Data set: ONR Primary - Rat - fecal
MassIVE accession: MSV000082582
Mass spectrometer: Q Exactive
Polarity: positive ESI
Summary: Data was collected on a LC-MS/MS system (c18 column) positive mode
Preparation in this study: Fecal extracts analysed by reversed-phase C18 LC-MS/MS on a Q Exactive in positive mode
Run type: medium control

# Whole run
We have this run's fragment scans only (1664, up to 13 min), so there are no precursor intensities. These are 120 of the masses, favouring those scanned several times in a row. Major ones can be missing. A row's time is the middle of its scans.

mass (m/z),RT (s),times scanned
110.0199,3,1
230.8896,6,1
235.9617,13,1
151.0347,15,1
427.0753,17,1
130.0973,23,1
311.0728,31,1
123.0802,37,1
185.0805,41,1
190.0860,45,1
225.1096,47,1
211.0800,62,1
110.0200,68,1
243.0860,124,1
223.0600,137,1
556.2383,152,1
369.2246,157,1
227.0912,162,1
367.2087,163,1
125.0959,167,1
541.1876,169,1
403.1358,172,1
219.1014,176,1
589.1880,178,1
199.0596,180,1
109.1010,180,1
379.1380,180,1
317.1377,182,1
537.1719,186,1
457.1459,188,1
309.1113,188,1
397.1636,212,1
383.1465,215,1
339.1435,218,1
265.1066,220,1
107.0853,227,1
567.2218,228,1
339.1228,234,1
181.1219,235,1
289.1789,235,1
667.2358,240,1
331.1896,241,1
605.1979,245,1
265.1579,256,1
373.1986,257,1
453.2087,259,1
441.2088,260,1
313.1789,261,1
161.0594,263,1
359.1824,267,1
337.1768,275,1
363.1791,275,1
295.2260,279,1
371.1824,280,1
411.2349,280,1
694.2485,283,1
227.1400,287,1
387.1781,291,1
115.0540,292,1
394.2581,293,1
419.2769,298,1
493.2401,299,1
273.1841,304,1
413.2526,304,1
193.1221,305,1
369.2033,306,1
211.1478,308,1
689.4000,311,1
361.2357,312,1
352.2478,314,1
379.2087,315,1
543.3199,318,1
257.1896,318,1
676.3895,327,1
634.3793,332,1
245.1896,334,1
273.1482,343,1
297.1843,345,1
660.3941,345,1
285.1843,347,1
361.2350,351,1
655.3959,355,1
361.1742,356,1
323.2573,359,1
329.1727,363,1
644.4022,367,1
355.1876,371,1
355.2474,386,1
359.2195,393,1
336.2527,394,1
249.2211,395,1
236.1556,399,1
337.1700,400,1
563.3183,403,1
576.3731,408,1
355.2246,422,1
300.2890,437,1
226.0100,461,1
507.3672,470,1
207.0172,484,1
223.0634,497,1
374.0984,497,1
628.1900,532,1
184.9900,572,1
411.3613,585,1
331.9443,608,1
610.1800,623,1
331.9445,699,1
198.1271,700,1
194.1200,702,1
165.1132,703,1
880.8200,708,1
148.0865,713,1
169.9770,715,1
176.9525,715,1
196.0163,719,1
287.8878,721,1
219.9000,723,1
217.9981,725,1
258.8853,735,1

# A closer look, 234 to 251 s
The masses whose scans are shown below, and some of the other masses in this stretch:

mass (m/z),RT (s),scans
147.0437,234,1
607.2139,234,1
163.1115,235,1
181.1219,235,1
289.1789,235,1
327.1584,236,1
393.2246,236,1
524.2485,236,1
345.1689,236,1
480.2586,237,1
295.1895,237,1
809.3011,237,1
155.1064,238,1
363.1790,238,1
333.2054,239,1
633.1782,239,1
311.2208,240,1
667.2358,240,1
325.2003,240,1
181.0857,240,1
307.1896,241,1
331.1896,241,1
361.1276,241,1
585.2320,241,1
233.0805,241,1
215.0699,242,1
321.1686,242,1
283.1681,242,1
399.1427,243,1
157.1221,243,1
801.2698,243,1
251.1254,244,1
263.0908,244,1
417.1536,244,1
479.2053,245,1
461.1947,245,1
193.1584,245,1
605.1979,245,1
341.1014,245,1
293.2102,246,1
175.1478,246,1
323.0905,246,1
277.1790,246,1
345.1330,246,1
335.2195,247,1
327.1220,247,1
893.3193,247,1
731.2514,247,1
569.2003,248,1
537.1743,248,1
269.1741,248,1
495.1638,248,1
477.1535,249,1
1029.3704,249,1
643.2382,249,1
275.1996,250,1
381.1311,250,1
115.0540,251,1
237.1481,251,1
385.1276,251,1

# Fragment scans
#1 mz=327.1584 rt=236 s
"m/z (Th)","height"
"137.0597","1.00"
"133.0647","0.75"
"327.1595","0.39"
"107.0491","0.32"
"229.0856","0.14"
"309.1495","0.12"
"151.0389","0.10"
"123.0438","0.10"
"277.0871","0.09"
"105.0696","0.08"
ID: Ion formula C20H23O4+; adduct and structure open. Estimated probability 1.00.
Peak assignments: 327.1595 = C20H23O4+ (precursor); 309.1495 = C20H21O3+ (loss of H2O); 229.0856 = C14H13O3+ (loss of C6H10O); 151.0389 = C8H7O3+ (loss of C12H16O); 137.0597 = C8H9O2+ (loss of C12H14O2); 133.0647 = C9H9O+ (loss of C11H14O3); 123.0438 = C7H7O2+; 107.0491 = C7H7O+; 105.0696 = C8H9+

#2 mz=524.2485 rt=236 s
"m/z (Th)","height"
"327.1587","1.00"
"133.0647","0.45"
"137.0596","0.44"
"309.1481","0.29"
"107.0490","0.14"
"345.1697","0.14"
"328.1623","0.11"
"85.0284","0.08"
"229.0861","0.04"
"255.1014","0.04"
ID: Ion C26H38NO10+, likely [M+NH4]+ of C26H34O10; structure open. Estimated probability 0.99.
Peak assignments: 345.1697 = C20H25O5+ (loss of C6H13NO5); 327.1587 = C20H23O4+ (loss of C6H15NO6); 255.1014 = C16H15O3+; 229.0861 = C14H13O3+; 137.0596 = C8H9O2+; 133.0647 = C9H9O+; 107.0490 = C7H7O+; 85.0284 = C4H5O2+

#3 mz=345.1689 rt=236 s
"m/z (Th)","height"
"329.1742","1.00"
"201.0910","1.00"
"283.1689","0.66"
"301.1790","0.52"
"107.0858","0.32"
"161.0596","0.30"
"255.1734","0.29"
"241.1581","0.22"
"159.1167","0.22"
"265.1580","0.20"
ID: Ion formula C20H25O5+; adduct and structure open. Estimated probability 0.95.
Peak assignments: 301.1790 = C19H25O3+ (loss of CO2); 283.1689 = C19H23O2+ (loss of CH2O3); 265.1580 = C19H21O+ (loss of CH4O4); 255.1734 = C18H23O+ (loss of C2H2O4); 241.1581 = C17H21O+ (loss of C3H4O4); 201.0910 = C13H13O2+ (loss of C7H12O3); 161.0596 = C10H9O2+ (loss of C10H16O3); 159.1167 = C12H15+ (loss of C8H10O5); 107.0858 = C8H11+

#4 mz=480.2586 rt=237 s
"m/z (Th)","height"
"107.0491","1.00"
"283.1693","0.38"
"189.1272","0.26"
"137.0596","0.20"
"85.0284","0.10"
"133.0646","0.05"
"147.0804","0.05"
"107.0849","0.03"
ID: [M+NH4]+, C25H34O8, OCC1OC(OC(CCCCc2ccc(O)cc2)CCc2ccc(O)cc2)C(O)C(O)C1O, 2-[1,7-bis(4-hydroxyphenyl)heptan-3-yloxy]-6-(hydroxymethyl)oxane-3,4,5-triol [level 2] Regioisomers cannot be ruled out by MS2.
Peak assignments: 283.1693 = C19H23O2+ (loss of C6H15NO6); 189.1272 = C13H17O+; 147.0804 = C10H11O+; 133.0646 = C9H9O+; 107.0491 = C7H7O+; 85.0284 = C4H5O2+

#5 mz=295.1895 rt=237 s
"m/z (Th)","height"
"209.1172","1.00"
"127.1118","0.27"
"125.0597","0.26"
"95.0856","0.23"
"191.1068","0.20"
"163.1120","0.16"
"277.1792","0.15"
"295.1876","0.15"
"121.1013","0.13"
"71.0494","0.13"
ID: Ion formula C17H27O4+; adduct and structure open. Estimated probability 1.00.
Peak assignments: 295.1876 = C17H27O4+ (precursor); 277.1792 = C17H25O3+ (loss of H2O); 209.1172 = C12H17O3+ (loss of C5H10O); 191.1068 = C12H15O2+ (loss of C5H12O2); 163.1120 = C11H15O+ (loss of C6H12O3); 127.1118 = C8H15O+ (loss of C9H12O3); 125.0597 = C7H9O2+ (loss of C10H18O2); 121.1013 = C9H13+ (loss of C8H14O4); 95.0856 = C7H11+; 71.0494 = C4H7O+

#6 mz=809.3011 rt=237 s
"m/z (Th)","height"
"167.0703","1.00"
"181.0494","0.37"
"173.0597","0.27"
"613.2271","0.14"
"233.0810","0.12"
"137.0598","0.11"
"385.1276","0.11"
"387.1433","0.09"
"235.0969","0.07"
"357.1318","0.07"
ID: Ion C42H49O16+, likely [M+H]+ of C42H48O16; structure open. Estimated probability 0.94.
Peak assignments: 613.2271 = C32H37O12+ (loss of C10H12O4); 387.1433 = C21H23O7+; 385.1276 = C21H21O7+; 235.0969 = C13H15O4+; 233.0810 = C13H13O4+; 181.0494 = C9H9O4+; 173.0597 = C11H9O2+; 167.0703 = C9H11O3+; 137.0598 = C8H9O2+

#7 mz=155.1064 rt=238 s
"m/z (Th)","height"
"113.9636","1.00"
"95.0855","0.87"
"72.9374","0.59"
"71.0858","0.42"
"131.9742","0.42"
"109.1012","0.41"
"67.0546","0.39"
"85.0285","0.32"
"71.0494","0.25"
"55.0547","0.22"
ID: Ion formula C9H15O2+; adduct and structure open. Estimated probability 1.00.
Ranked candidates: 5-pentyl-3H-furan-2-one, CCCCCC1=CCC(=O)O1 as [M+H]+ 0.10; 4-oxononanoic acid, CCCCCC(=O)CCC(=O)O as [M+H-H2O]+ 0.06; none of these 0.84
Peak assignments: 109.1012 = C8H13+ (loss of CH2O2); 95.0855 = C7H11+ (loss of C2H4O2); 85.0285 = C4H5O2+ (loss of C5H10); 71.0858 = C5H11+ (loss of C4H4O2); 71.0494 = C4H7O+ (loss of C5H8O); 67.0546 = C5H7+ (loss of C4H8O2); 55.0547 = C4H7+ (loss of C5H8O2)

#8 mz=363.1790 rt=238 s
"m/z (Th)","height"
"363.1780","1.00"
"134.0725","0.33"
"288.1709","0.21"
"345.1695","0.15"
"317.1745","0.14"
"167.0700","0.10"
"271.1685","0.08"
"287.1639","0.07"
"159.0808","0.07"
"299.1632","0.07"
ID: Ion C20H27O6+, likely [M+H]+ of C20H26O6; structure open. Estimated probability 0.84.
Peak assignments: 363.1780 = C20H27O6+ (precursor); 345.1695 = C20H25O5+ (loss of H2O); 317.1745 = C19H25O4+ (loss of CH2O2); 299.1632 = C19H23O3+ (loss of CH2O2 + H2O); 288.1709 = C18H24O3+•; 287.1639 = C18H23O3+ (loss of C2H4O3); 271.1685 = C18H23O2+ (loss of C2H4O4); 167.0700 = C9H11O3+ (loss of C11H16O3); 159.0808 = C11H11O+; 134.0725 = C9H10O+•

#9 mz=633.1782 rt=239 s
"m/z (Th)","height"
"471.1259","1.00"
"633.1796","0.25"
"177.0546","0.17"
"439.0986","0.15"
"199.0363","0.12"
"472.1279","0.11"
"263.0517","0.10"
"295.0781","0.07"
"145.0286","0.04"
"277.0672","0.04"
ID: Ion C28H34NaO15+, likely [M+Na]+ of C28H34O15; structure open. Estimated probability 0.99.
Ranked candidates for C28H34O15 [M+Na]+: COC(=O)CC1C(C(=O)OC)=COC(OC2OC(CO)C(O)C(O)C2O)C1=CCOC(=O)C=Cc1ccc(O)c(OC)c1 (in silico) 0.15; none of these 0.85
Peak assignments: 633.1796 = C28H34NaO15+ (precursor); 471.1259 = C22H24NaO10+ (loss of C6H10O5); 439.0986 = C21H20NaO9+ (loss of C7H14O6); 295.0781 = C12H16NaO7+; 263.0517 = C11H12NaO6+; 199.0363 = C10H8NaO3+; 177.0546 = C10H9O3+

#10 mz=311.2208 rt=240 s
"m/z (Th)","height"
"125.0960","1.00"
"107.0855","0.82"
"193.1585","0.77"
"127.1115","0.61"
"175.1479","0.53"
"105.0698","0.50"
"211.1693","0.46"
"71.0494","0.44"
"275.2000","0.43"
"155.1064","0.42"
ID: Ion formula C18H31O4+; adduct and structure open. Estimated probability 1.00.
Peak assignments: 275.2000 = C18H27O2+ (loss of 2 H2O); 211.1693 = C13H23O2+ (loss of C5H8O2); 193.1585 = C13H21O+ (loss of C5H10O3); 175.1479 = C13H19+ (loss of C5H12O4); 155.1064 = C9H15O2+ (loss of C9H16O2); 127.1115 = C8H15O+ (loss of C10H16O3); 125.0960 = C8H13O+ (loss of C10H18O3); 107.0855 = C8H11+; 105.0698 = C8H9+; 71.0494 = C4H7O+

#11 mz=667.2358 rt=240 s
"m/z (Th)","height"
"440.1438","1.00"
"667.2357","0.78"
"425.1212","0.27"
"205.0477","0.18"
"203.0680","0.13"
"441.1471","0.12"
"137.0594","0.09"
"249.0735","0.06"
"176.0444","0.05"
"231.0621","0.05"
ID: [M+Na]+ of C33H40O13; a weak lead is COc1cc(C(O)C(CO)Oc2c(OC)cc(C3OCC4C(c5cc(OC)c(O)c(OC)c5)OCC34)cc2OC)cc(OC)c1O or something close to it. Estimated probability 0.52. Class: Furanoid lignans.
Ranked candidates for C33H40O13 [M+Na]+: COc1cc(C(O)C(CO)Oc2c(OC)cc(C3OCC4C(c5cc(OC)c(O)c(OC)c5)OCC34)cc2OC)cc(OC)c1O 0.23; COc1cc(C2OCC3C(c4cc(OC)c(OC(CO)C(O)c5ccc(OC)c(O)c5OC)c(OC)c4)OCC23)cc(OC)c1O 0.13; none of these 0.64
Peak assignments: 667.2357 = C33H40NaO13+ (precursor); 440.1438 = C22H25NaO8+•; 425.1212 = C21H22NaO8+; 249.0735 = C11H14NaO5+; 231.0621 = C11H12NaO4+; 205.0477 = C9H10NaO4+; 203.0680 = C10H12NaO3+; 137.0594 = C8H9O2+

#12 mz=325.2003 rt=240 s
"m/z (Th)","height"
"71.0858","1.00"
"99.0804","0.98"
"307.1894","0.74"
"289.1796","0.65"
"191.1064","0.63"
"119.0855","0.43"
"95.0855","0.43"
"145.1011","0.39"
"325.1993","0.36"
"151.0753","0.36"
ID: Ion formula C18H29O5+; adduct and structure open. Estimated probability 1.00.
Peak assignments: 325.1993 = C18H29O5+ (precursor); 307.1894 = C18H27O4+ (loss of H2O); 289.1796 = C18H25O3+ (loss of 2 H2O); 191.1064 = C12H15O2+ (loss of C6H14O3); 151.0753 = C9H11O2+ (loss of C9H18O3); 145.1011 = C11H13+ (loss of C7H16O5); 119.0855 = C9H11+; 99.0804 = C6H11O+; 95.0855 = C7H11+; 71.0858 = C5H11+

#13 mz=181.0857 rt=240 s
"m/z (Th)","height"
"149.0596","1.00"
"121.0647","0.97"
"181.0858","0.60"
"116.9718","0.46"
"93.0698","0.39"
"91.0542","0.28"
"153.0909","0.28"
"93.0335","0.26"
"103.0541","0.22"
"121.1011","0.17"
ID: Ion formula C10H13O3+; adduct and structure open. Estimated probability 1.00.
Peak assignments: 181.0858 = C10H13O3+ (precursor); 153.0909 = C9H13O2+ (loss of CO); 149.0596 = C9H9O2+ (loss of CH4O); 121.0647 = C8H9O+ (loss of C2H4O2); 103.0541 = C8H7+ (loss of C2H6O3); 93.0698 = C7H9+ (loss of C3H4O3); 93.0335 = C6H5O+ (loss of C4H8O2); 91.0542 = C7H7+ (loss of C3H6O3)

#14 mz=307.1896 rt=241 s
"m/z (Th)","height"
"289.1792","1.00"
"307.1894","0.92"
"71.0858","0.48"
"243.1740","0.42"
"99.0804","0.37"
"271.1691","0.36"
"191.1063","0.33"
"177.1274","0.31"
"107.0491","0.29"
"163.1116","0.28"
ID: Ion formula C18H27O4+; adduct and structure open. Estimated probability 1.00.
Peak assignments: 307.1894 = C18H27O4+ (precursor); 289.1792 = C18H25O3+ (loss of H2O); 271.1691 = C18H23O2+ (loss of 2 H2O); 243.1740 = C17H23O+ (loss of CH2O2 + H2O); 191.1063 = C12H15O2+ (loss of C6H12O2); 177.1274 = C12H17O+ (loss of C6H10O3); 163.1116 = C11H15O+ (loss of C7H12O3); 107.0491 = C7H7O+; 99.0804 = C6H11O+; 71.0858 = C5H11+

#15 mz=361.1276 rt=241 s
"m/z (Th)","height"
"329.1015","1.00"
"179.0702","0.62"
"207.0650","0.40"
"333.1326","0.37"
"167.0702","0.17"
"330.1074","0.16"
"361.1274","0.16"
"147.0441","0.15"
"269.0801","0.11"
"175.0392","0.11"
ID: Ion C19H21O7+, likely [M+H]+ of C19H20O7; structure open. Estimated probability 0.73.
Peak assignments: 361.1274 = C19H21O7+ (precursor); 333.1326 = C18H21O6+ (loss of CO); 329.1015 = C18H17O6+ (loss of CH4O); 269.0801 = C16H13O4+ (loss of C3H8O3); 207.0650 = C11H11O4+ (loss of C8H10O3); 179.0702 = C10H11O3+ (loss of C9H10O4); 175.0392 = C10H7O3+ (loss of C9H14O4); 167.0702 = C9H11O3+ (loss of C10H10O4); 147.0441 = C9H7O2+

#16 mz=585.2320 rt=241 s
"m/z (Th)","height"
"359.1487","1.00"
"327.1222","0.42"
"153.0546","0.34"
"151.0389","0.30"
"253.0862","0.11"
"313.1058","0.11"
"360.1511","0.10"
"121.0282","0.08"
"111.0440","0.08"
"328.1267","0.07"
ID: Ion C31H37O11+, likely [M+H]+ of C31H36O11; structure open. Estimated probability 0.86.
Ranked candidates for C31H36O11 [M+H]+: COc1cc(C(=O)C(CO)Oc2c(OC)cc(C3Oc4c(OC)cc(CCCO)cc4C3CO)cc2OC)ccc1O (in silico) 0.17; COC1=CC2(C=C(OC)C1=O)C(CO)C(c1ccc(O)c(OC)c1)OC2C(CO)Oc1ccc(C=CCO)cc1OC 0.03; none of these 0.80
Peak assignments: 359.1487 = C20H23O6+; 327.1222 = C19H19O5+; 253.0862 = C16H13O3+; 153.0546 = C8H9O3+; 151.0389 = C8H7O3+; 121.0282 = C7H5O2+; 111.0440 = C6H7O2+

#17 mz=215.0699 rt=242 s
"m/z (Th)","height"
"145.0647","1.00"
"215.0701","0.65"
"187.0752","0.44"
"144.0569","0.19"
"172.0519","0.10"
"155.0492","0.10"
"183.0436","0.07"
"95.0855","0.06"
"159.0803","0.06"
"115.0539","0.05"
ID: Ion formula C13H11O3+; adduct and structure open. Estimated probability 1.00.
Peak assignments: 215.0701 = C13H11O3+ (precursor); 187.0752 = C12H11O2+ (loss of CO); 183.0436 = C12H7O2+ (loss of CH4O); 172.0519 = C11H8O2+•; 159.0803 = C11H11O+ (loss of C2O2); 155.0492 = C11H7O+ (loss of C2H4O2); 145.0647 = C10H9O+ (loss of C3H2O2); 144.0569 = C10H8O+•; 115.0539 = C9H7+ (loss of C4H4O3)

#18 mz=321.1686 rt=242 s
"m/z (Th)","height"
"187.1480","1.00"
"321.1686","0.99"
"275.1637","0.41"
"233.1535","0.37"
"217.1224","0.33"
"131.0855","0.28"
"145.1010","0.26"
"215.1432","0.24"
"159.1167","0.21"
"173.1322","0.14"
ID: Ion C18H25O5+, likely [M+H]+ of C18H24O5; structure open. Estimated probability 0.76.
Peak assignments: 321.1686 = C18H25O5+ (precursor); 275.1637 = C17H23O3+ (loss of CH2O2); 233.1535 = C15H21O2+ (loss of C3H4O3); 217.1224 = C14H17O2+ (loss of C4H8O3); 215.1432 = C15H19O+ (loss of C3H6O4); 187.1480 = C14H19+ (loss of C4H6O5); 173.1322 = C13H17+ (loss of C5H8O5); 159.1167 = C12H15+ (loss of C6H10O5); 145.1010 = C11H13+ (loss of C7H12O5); 131.0855 = C10H11+ (loss of C8H14O5)

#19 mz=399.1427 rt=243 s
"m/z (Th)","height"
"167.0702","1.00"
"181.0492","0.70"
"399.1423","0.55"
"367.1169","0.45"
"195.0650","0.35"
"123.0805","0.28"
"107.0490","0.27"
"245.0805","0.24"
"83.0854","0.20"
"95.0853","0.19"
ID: Ion formula C22H23O7+; adduct and structure open. Estimated probability 0.99.
Peak assignments: 399.1423 = C22H23O7+ (precursor); 367.1169 = C21H19O6+ (loss of CH4O); 245.0805 = C14H13O4+ (loss of C8H10O3); 195.0650 = C10H11O4+; 181.0492 = C9H9O4+; 167.0702 = C9H11O3+; 123.0805 = C8H11O+; 107.0490 = C7H7O+; 95.0853 = C7H11+; 83.0854 = C6H11+

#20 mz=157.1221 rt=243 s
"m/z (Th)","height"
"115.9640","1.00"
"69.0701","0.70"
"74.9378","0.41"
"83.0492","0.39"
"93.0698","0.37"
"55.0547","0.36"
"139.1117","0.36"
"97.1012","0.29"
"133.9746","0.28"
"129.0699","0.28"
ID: Ion C9H17O2+, likely [M+H]+ of C9H16O2; structure open. Estimated probability 0.72.
Peak assignments: 139.1117 = C9H15O+ (loss of H2O); 97.1012 = C7H13+ (loss of C2H4O2); 93.0698 = C7H9+; 83.0492 = C5H7O+ (loss of C4H10O); 69.0701 = C5H9+ (loss of C4H8O2); 55.0547 = C4H7+ (loss of C5H10O2)

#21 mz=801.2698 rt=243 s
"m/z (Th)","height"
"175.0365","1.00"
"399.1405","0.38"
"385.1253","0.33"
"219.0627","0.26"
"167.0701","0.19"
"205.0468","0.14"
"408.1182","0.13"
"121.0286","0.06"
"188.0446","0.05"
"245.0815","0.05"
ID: Tentatively COc1cc(C(O)C(CO)Oc2ccc(C(O)C(CO)Oc3c(OC)cc(C4Oc5c(OC)cc(C=CC=O)cc5C4CO)cc3OC)cc2OC)ccc1O (C41H46O15, [M+Na]+). Estimated probability 0.64.
Ranked candidates for C41H46O15 [M+Na]+: COc1cc(C(O)C(CO)Oc2ccc(C(O)C(CO)Oc3c(OC)cc(C4Oc5c(OC)cc(C=CC=O)cc5C4CO)cc3OC)cc2OC)ccc1O 0.64; none of these 0.36
Peak assignments: 408.1182 = C21H21NaO7+•; 399.1405 = C20H24NaO7+; 385.1253 = C19H22NaO7+; 245.0815 = C14H13O4+; 219.0627 = C10H12NaO4+; 205.0468 = C9H10NaO4+; 175.0365 = C8H8NaO3+; 167.0701 = C9H11O3+; 121.0286 = C7H5O2+

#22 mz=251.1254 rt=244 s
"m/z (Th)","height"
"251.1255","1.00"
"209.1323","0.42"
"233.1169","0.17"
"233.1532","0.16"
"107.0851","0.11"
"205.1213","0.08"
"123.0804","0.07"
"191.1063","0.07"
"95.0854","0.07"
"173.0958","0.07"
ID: Ion formula probably C12H20NaO4+. This scan alone may not settle the call. Estimated probability 0.68.
Peak assignments: 251.1255 = C12H20NaO4+ (precursor); 191.1063 = C12H15O2+; 173.0958 = C12H13O+; 123.0804 = C8H11O+ (loss of C4H9NaO3); 107.0851 = C8H11+ (loss of C4H9NaO4); 95.0854 = C7H11+ (loss of C5H9NaO4)

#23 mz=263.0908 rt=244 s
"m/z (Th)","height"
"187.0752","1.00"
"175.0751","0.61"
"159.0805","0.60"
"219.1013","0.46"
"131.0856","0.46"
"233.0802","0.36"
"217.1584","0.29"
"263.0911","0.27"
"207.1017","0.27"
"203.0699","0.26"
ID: Ion formula C14H15O5+; adduct and structure open. Estimated probability 1.00.
Peak assignments: 263.0911 = C14H15O5+ (precursor); 233.0802 = C13H13O4+ (loss of CH2O); 219.1013 = C13H15O3+ (loss of CO2); 207.1017 = C12H15O3+ (loss of C2O2); 203.0699 = C12H11O3+ (loss of C2H4O2); 187.0752 = C12H11O2+ (loss of C2H4O3); 175.0751 = C11H11O2+ (loss of C3H4O3); 159.0805 = C11H11O+ (loss of C3H4O4); 131.0856 = C10H11+ (loss of C4H4O5)

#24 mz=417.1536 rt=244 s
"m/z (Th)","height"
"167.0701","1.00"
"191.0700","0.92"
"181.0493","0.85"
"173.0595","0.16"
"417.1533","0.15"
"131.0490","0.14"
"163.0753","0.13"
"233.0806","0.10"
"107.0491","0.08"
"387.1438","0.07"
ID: Ion formula C22H25O8+; adduct and structure open. Estimated probability 1.00.
Peak assignments: 417.1533 = C22H25O8+ (precursor); 387.1438 = C21H23O7+ (loss of CH2O); 233.0806 = C13H13O4+ (loss of C9H12O4); 191.0700 = C11H11O3+; 181.0493 = C9H9O4+; 173.0595 = C11H9O2+; 167.0701 = C9H11O3+; 163.0753 = C10H11O2+; 131.0490 = C9H7O+; 107.0491 = C7H7O+

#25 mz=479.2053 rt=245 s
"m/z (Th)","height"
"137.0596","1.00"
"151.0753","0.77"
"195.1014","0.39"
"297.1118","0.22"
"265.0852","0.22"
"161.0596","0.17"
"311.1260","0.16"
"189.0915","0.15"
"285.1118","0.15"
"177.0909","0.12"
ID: Ion formula probably C28H31O7+. Estimated probability 0.81.
Peak assignments: 297.1118 = C18H17O4+ (loss of C10H14O3); 285.1118 = C17H17O4+ (loss of C11H14O3); 265.0852 = C17H13O3+; 195.1014 = C11H15O3+; 189.0915 = C12H13O2+; 177.0909 = C11H13O2+; 161.0596 = C10H9O2+; 151.0753 = C9H11O2+; 137.0596 = C8H9O2+

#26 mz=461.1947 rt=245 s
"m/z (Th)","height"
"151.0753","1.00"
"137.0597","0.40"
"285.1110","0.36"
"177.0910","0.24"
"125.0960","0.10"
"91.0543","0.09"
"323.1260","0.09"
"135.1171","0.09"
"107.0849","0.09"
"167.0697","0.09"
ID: Ion formula probably C28H29O6+. This ion alone may not settle the call. Estimated probability 0.79.
Peak assignments: 177.0910 = C11H13O2+; 167.0697 = C9H11O3+; 151.0753 = C9H11O2+; 137.0597 = C8H9O2+; 135.1171 = C10H15+; 125.0960 = C8H13O+; 107.0849 = C8H11+; 91.0543 = C7H7+

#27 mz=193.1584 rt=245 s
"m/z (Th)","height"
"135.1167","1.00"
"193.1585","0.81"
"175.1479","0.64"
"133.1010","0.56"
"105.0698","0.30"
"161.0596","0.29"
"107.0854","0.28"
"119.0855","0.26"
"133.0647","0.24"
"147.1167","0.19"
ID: Ion formula C13H21O+; adduct and structure open. Estimated probability 0.98.
Ranked candidates for C13H20O [M+H]+: Ionone, CC(=O)C=CC1C(C)=CCCC1(C)C 0.44; 1-(3-methyl-6-prop-1-en-2-ylcyclohex-2-en-1-yl)propan-2-one, C=C(C)C1CCC(C)=CC1CC(C)=O 0.05; none of these 0.51
Peak assignments: 193.1585 = C13H21O+ (precursor); 175.1479 = C13H19+ (loss of H2O); 147.1167 = C11H15+ (loss of C2H6O); 135.1167 = C10H15+ (loss of C3H6O); 133.1010 = C10H13+ (loss of C3H8O); 119.0855 = C9H11+ (loss of C4H10O); 107.0854 = C8H11+ (loss of C5H10O); 105.0698 = C8H9+ (loss of C5H12O)

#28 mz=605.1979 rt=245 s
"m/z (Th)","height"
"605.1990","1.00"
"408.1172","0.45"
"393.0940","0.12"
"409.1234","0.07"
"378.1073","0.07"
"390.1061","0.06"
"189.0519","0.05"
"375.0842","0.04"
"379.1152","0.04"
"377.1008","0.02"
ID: Ion C31H34NaO11+, likely [M+Na]+ of C31H34O11; structure open. Estimated probability 0.98.
Ranked candidates for C31H34O11 [M+Na]+: buddlenol A, COc1cc(C(O)C(CO)Oc2c(OC)cc(C3Oc4c(OC)cc(C=CC=O)cc4C3CO)cc2OC)ccc1O 0.48; none of these 0.52
Peak assignments: 605.1990 = C31H34NaO11+ (precursor); 408.1172 = C21H21NaO7+•; 393.0940 = C20H18NaO7+; 390.1061 = C21H19NaO6+•; 379.1152 = C20H20NaO6+; 378.1073 = C20H19NaO6+•; 375.0842 = C20H16NaO6+; 189.0519 = C9H10NaO3+

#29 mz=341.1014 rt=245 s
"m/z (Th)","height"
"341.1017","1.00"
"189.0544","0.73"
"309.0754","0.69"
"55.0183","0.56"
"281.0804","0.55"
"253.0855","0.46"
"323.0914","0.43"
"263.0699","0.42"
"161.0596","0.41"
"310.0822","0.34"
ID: Ion formula C19H17O6+; adduct and structure open. Estimated probability 1.00.
Peak assignments: 341.1017 = C19H17O6+ (precursor); 323.0914 = C19H15O5+ (loss of H2O); 309.0754 = C18H13O5+ (loss of CH4O); 281.0804 = C17H13O4+ (loss of C2H4O2); 263.0699 = C17H11O3+ (loss of C2H6O3); 253.0855 = C16H13O3+ (loss of C3H4O3); 189.0544 = C11H9O3+ (loss of C8H8O3); 161.0596 = C10H9O2+ (loss of C9H8O4); 55.0183 = C3H3O+

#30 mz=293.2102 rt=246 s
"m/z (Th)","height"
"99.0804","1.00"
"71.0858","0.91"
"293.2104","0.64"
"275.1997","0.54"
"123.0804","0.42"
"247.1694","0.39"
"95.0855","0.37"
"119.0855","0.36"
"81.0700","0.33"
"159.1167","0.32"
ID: Ion formula C18H29O3+; adduct and structure open. Estimated probability 1.00.
Peak assignments: 293.2104 = C18H29O3+ (precursor); 275.1997 = C18H27O2+ (loss of H2O); 247.1694 = C16H23O2+ (loss of C2H6O); 159.1167 = C12H15+ (loss of C6H14O3); 123.0804 = C8H11O+ (loss of C10H18O2); 119.0855 = C9H11+ (loss of C9H18O3); 99.0804 = C6H11O+ (loss of C12H18O2); 95.0855 = C7H11+ (loss of C11H18O3); 81.0700 = C6H9+; 71.0858 = C5H11+

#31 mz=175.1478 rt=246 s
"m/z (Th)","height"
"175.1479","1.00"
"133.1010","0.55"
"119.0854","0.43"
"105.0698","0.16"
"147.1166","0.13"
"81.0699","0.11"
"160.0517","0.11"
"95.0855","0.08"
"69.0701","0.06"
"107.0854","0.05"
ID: Ion formula C13H19+; adduct and structure open. Estimated probability 1.00.
Ranked candidates for C13H20O [M+H-H2O]+: 2,5,5-trimethyl-1,3,6,7-tetrahydronaphthalen-2-ol, CC1(O)CC=C2C(=CCCC2(C)C)C1 0.12; CC1=CC2=CC(O)CC(C)(C)C2CC1 (in silico) 0.03; none of these 0.85
Peak assignments: 175.1479 = C13H19+ (precursor); 147.1166 = C11H15+ (loss of C2H4); 133.1010 = C10H13+ (loss of C3H6); 119.0854 = C9H11+ (loss of C4H8); 107.0854 = C8H11+ (loss of C5H8); 105.0698 = C8H9+ (loss of C5H10); 95.0855 = C7H11+ (loss of C6H8); 81.0699 = C6H9+ (loss of C7H10); 69.0701 = C5H9+ (loss of C8H10)

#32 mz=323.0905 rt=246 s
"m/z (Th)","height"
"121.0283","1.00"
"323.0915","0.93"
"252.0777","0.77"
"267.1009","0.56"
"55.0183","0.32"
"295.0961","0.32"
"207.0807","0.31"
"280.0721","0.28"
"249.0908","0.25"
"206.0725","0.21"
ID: Ion formula C19H15O5+; adduct and structure open. Estimated probability 0.99.
Peak assignments: 323.0915 = C19H15O5+ (precursor); 295.0961 = C18H15O4+ (loss of CO); 280.0721 = C17H12O4+•; 267.1009 = C17H15O3+ (loss of C2O2); 252.0777 = C16H12O3+•; 249.0908 = C17H13O2+ (loss of C2H2O3); 207.0807 = C15H11O+ (loss of C4H4O4); 206.0725 = C15H10O+•; 121.0283 = C7H5O2+; 55.0183 = C3H3O+

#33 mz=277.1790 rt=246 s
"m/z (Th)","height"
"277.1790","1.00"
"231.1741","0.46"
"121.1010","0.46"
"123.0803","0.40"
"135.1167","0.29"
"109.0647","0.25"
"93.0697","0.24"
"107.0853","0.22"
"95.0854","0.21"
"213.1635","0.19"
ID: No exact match. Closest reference: a known compound, C=C1CCC2C(C)(C(=O)O)CCCC2(C)C1CCC(=CCO)CO ([M+H-H2O]+ 319.2268), shifted by -42.0470 (-C3H6). That gives C17H25O3+. The scaffold is a hypothesis.
Peak assignments: 277.1790 = C17H25O3+ (precursor); 231.1741 = C16H23O+ (loss of CH2O2); 213.1635 = C16H21+ (loss of CH2O2 + H2O); 135.1167 = C10H15+ (loss of C7H10O3); 123.0803 = C8H11O+ (loss of C9H14O2); 121.1010 = C9H13+ (loss of C8H12O3); 109.0647 = C7H9O+ (loss of C10H16O2); 107.0853 = C8H11+ (loss of C9H14O3); 95.0854 = C7H11+ (loss of C10H14O3); 93.0697 = C7H9+ (loss of C10H16O3)

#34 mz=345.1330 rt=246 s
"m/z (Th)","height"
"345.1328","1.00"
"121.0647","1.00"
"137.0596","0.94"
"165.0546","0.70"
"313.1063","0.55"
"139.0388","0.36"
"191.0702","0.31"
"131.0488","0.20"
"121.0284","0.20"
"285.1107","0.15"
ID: Ion formula C19H21O6+; adduct and structure open. Estimated probability 1.00.
Peak assignments: 345.1328 = C19H21O6+ (precursor); 313.1063 = C18H17O5+ (loss of CH4O); 191.0702 = C11H11O3+ (loss of C8H10O3); 165.0546 = C9H9O3+ (loss of C10H12O3); 139.0388 = C7H7O3+; 137.0596 = C8H9O2+; 131.0488 = C9H7O+; 121.0647 = C8H9O+; 121.0284 = C7H5O2+

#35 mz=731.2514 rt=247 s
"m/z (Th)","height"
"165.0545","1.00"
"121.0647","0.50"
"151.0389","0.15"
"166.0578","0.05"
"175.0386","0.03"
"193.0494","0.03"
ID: Ion formula probably C36H43O16+. Estimated probability 0.69.
Peak assignments: 165.0545 = C9H9O3+; 151.0389 = C8H7O3+; 121.0647 = C8H9O+

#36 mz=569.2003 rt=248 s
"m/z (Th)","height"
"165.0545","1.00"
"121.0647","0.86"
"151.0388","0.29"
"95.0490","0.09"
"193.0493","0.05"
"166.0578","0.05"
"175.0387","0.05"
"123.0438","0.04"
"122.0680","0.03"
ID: Ion formula probably C30H33O11+. Estimated probability 0.82.
Peak assignments: 193.0493 = C10H9O4+; 175.0387 = C10H7O3+; 165.0545 = C9H9O3+; 151.0388 = C8H7O3+; 123.0438 = C7H7O2+; 121.0647 = C8H9O+; 95.0490 = C6H7O+

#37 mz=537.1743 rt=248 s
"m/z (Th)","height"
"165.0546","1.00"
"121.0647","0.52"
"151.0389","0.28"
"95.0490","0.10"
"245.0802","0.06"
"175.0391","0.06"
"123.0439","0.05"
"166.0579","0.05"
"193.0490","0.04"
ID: Ion formula probably C29H29O10+. Estimated probability 0.51.
Peak assignments: 245.0802 = C14H13O4+; 175.0391 = C10H7O3+; 165.0546 = C9H9O3+; 151.0389 = C8H7O3+; 123.0439 = C7H7O2+; 121.0647 = C8H9O+; 95.0490 = C6H7O+

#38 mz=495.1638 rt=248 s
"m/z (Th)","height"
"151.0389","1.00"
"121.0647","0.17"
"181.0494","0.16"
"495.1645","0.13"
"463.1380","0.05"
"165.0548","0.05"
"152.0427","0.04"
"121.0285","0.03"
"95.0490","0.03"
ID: The ion is best explained as C27H27O9+.
Peak assignments: 495.1645 = C27H27O9+ (precursor); 463.1380 = C26H23O8+ (loss of CH4O); 181.0494 = C9H9O4+; 165.0548 = C9H9O3+; 151.0389 = C8H7O3+; 121.0647 = C8H9O+

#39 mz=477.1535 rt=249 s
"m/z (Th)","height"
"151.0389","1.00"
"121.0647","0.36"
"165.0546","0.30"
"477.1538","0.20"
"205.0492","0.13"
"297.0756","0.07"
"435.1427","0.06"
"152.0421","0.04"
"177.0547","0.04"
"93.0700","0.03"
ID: Formula only (level 4): ion C27H25O8+; adduct uncertain.
Peak assignments: 477.1538 = C27H25O8+ (precursor); 435.1427 = C25H23O7+ (loss of C2H2O); 297.0756 = C17H13O5+ (loss of C10H12O3); 205.0492 = C11H9O4+; 177.0547 = C10H9O3+; 165.0546 = C9H9O3+; 151.0389 = C8H7O3+; 121.0647 = C8H9O+

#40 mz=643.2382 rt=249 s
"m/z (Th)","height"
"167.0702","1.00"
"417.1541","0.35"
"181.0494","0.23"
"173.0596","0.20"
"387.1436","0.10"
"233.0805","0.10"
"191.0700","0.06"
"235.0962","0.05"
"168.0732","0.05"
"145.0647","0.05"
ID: Ion C33H39O13+, likely [M+H]+ of C33H38O13; structure open. Estimated probability 0.92. Class: Furanoid lignans.
Peak assignments: 417.1541 = C22H25O8+; 387.1436 = C21H23O7+; 235.0962 = C13H15O4+; 233.0805 = C13H13O4+; 191.0700 = C11H11O3+; 181.0494 = C9H9O4+; 173.0596 = C11H9O2+; 167.0702 = C9H11O3+; 145.0647 = C10H9O+

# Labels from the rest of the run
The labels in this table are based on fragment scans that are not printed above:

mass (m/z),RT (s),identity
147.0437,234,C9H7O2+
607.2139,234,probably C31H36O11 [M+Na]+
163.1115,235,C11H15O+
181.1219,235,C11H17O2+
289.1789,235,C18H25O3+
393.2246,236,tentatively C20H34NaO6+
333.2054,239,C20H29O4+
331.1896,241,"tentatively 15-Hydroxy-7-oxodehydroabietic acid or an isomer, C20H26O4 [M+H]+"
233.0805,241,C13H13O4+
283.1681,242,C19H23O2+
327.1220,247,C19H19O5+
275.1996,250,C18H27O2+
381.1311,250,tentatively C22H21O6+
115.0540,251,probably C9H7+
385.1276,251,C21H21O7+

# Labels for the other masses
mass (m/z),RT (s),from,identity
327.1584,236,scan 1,C20H23O4+
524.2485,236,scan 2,probably C26H34O10 [M+NH4]+
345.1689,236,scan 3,C20H25O5+
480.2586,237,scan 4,"putatively 2-[1,7-bis(4-hydroxyphenyl)heptan-3-yloxy]-6-(hydroxymethyl)oxane-3,4,5-triol or an isomer, C25H34O8 [M+NH4]+"
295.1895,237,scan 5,C17H27O4+
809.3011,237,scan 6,probably C42H48O16 [M+H]+
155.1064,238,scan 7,C9H15O2+
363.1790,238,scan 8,probably C20H26O6 [M+H]+
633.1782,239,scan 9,probably C28H34O15 [M+Na]+
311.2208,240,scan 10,C18H31O4+
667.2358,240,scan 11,"tentatively COc1cc(C(O)C(CO)Oc2c(OC)cc(C3OCC4C(c5cc(OC)c(O)c(OC)c5)OCC34)cc2OC)cc(OC)c1O or an isomer, C33H40O13 [M+Na]+"
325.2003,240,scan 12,C18H29O5+
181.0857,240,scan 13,C10H13O3+
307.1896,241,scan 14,C18H27O4+
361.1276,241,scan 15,probably C19H20O7 [M+H]+
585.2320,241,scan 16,probably C31H36O11 [M+H]+
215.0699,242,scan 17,C13H11O3+
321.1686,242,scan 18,probably C18H24O5 [M+H]+
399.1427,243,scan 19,C22H23O7+
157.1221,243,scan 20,probably C9H16O2 [M+H]+
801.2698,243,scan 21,"tentatively COc1cc(C(O)C(CO)Oc2ccc(C(O)C(CO)Oc3c(OC)cc(C4Oc5c(OC)cc(C=CC=O)cc5C4CO)cc3OC)cc2OC)ccc1O, C41H46O15 [M+Na]+"
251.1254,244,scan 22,tentatively C12H20NaO4+
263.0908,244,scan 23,C14H15O5+
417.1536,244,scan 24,C22H25O8+
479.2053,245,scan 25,tentatively C28H31O7+
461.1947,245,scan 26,tentatively C28H29O6+
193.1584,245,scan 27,C13H21O+
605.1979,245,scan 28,probably C31H34O11 [M+Na]+
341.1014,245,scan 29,C19H17O6+
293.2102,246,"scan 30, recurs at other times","C18H29O3+ (perhaps background, or a peak's tail)"
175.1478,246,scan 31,C13H19+
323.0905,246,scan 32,C19H15O5+
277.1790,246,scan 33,C17H25O3+
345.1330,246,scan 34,C19H21O6+
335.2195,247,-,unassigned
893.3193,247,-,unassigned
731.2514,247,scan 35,tentatively C36H43O16+
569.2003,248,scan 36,tentatively C30H33O11+
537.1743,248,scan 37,tentatively C29H29O10+
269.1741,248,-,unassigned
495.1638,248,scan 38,C27H27O9+
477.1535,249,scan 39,C27H25O8+
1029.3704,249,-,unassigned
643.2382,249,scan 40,probably C33H38O13 [M+H]+
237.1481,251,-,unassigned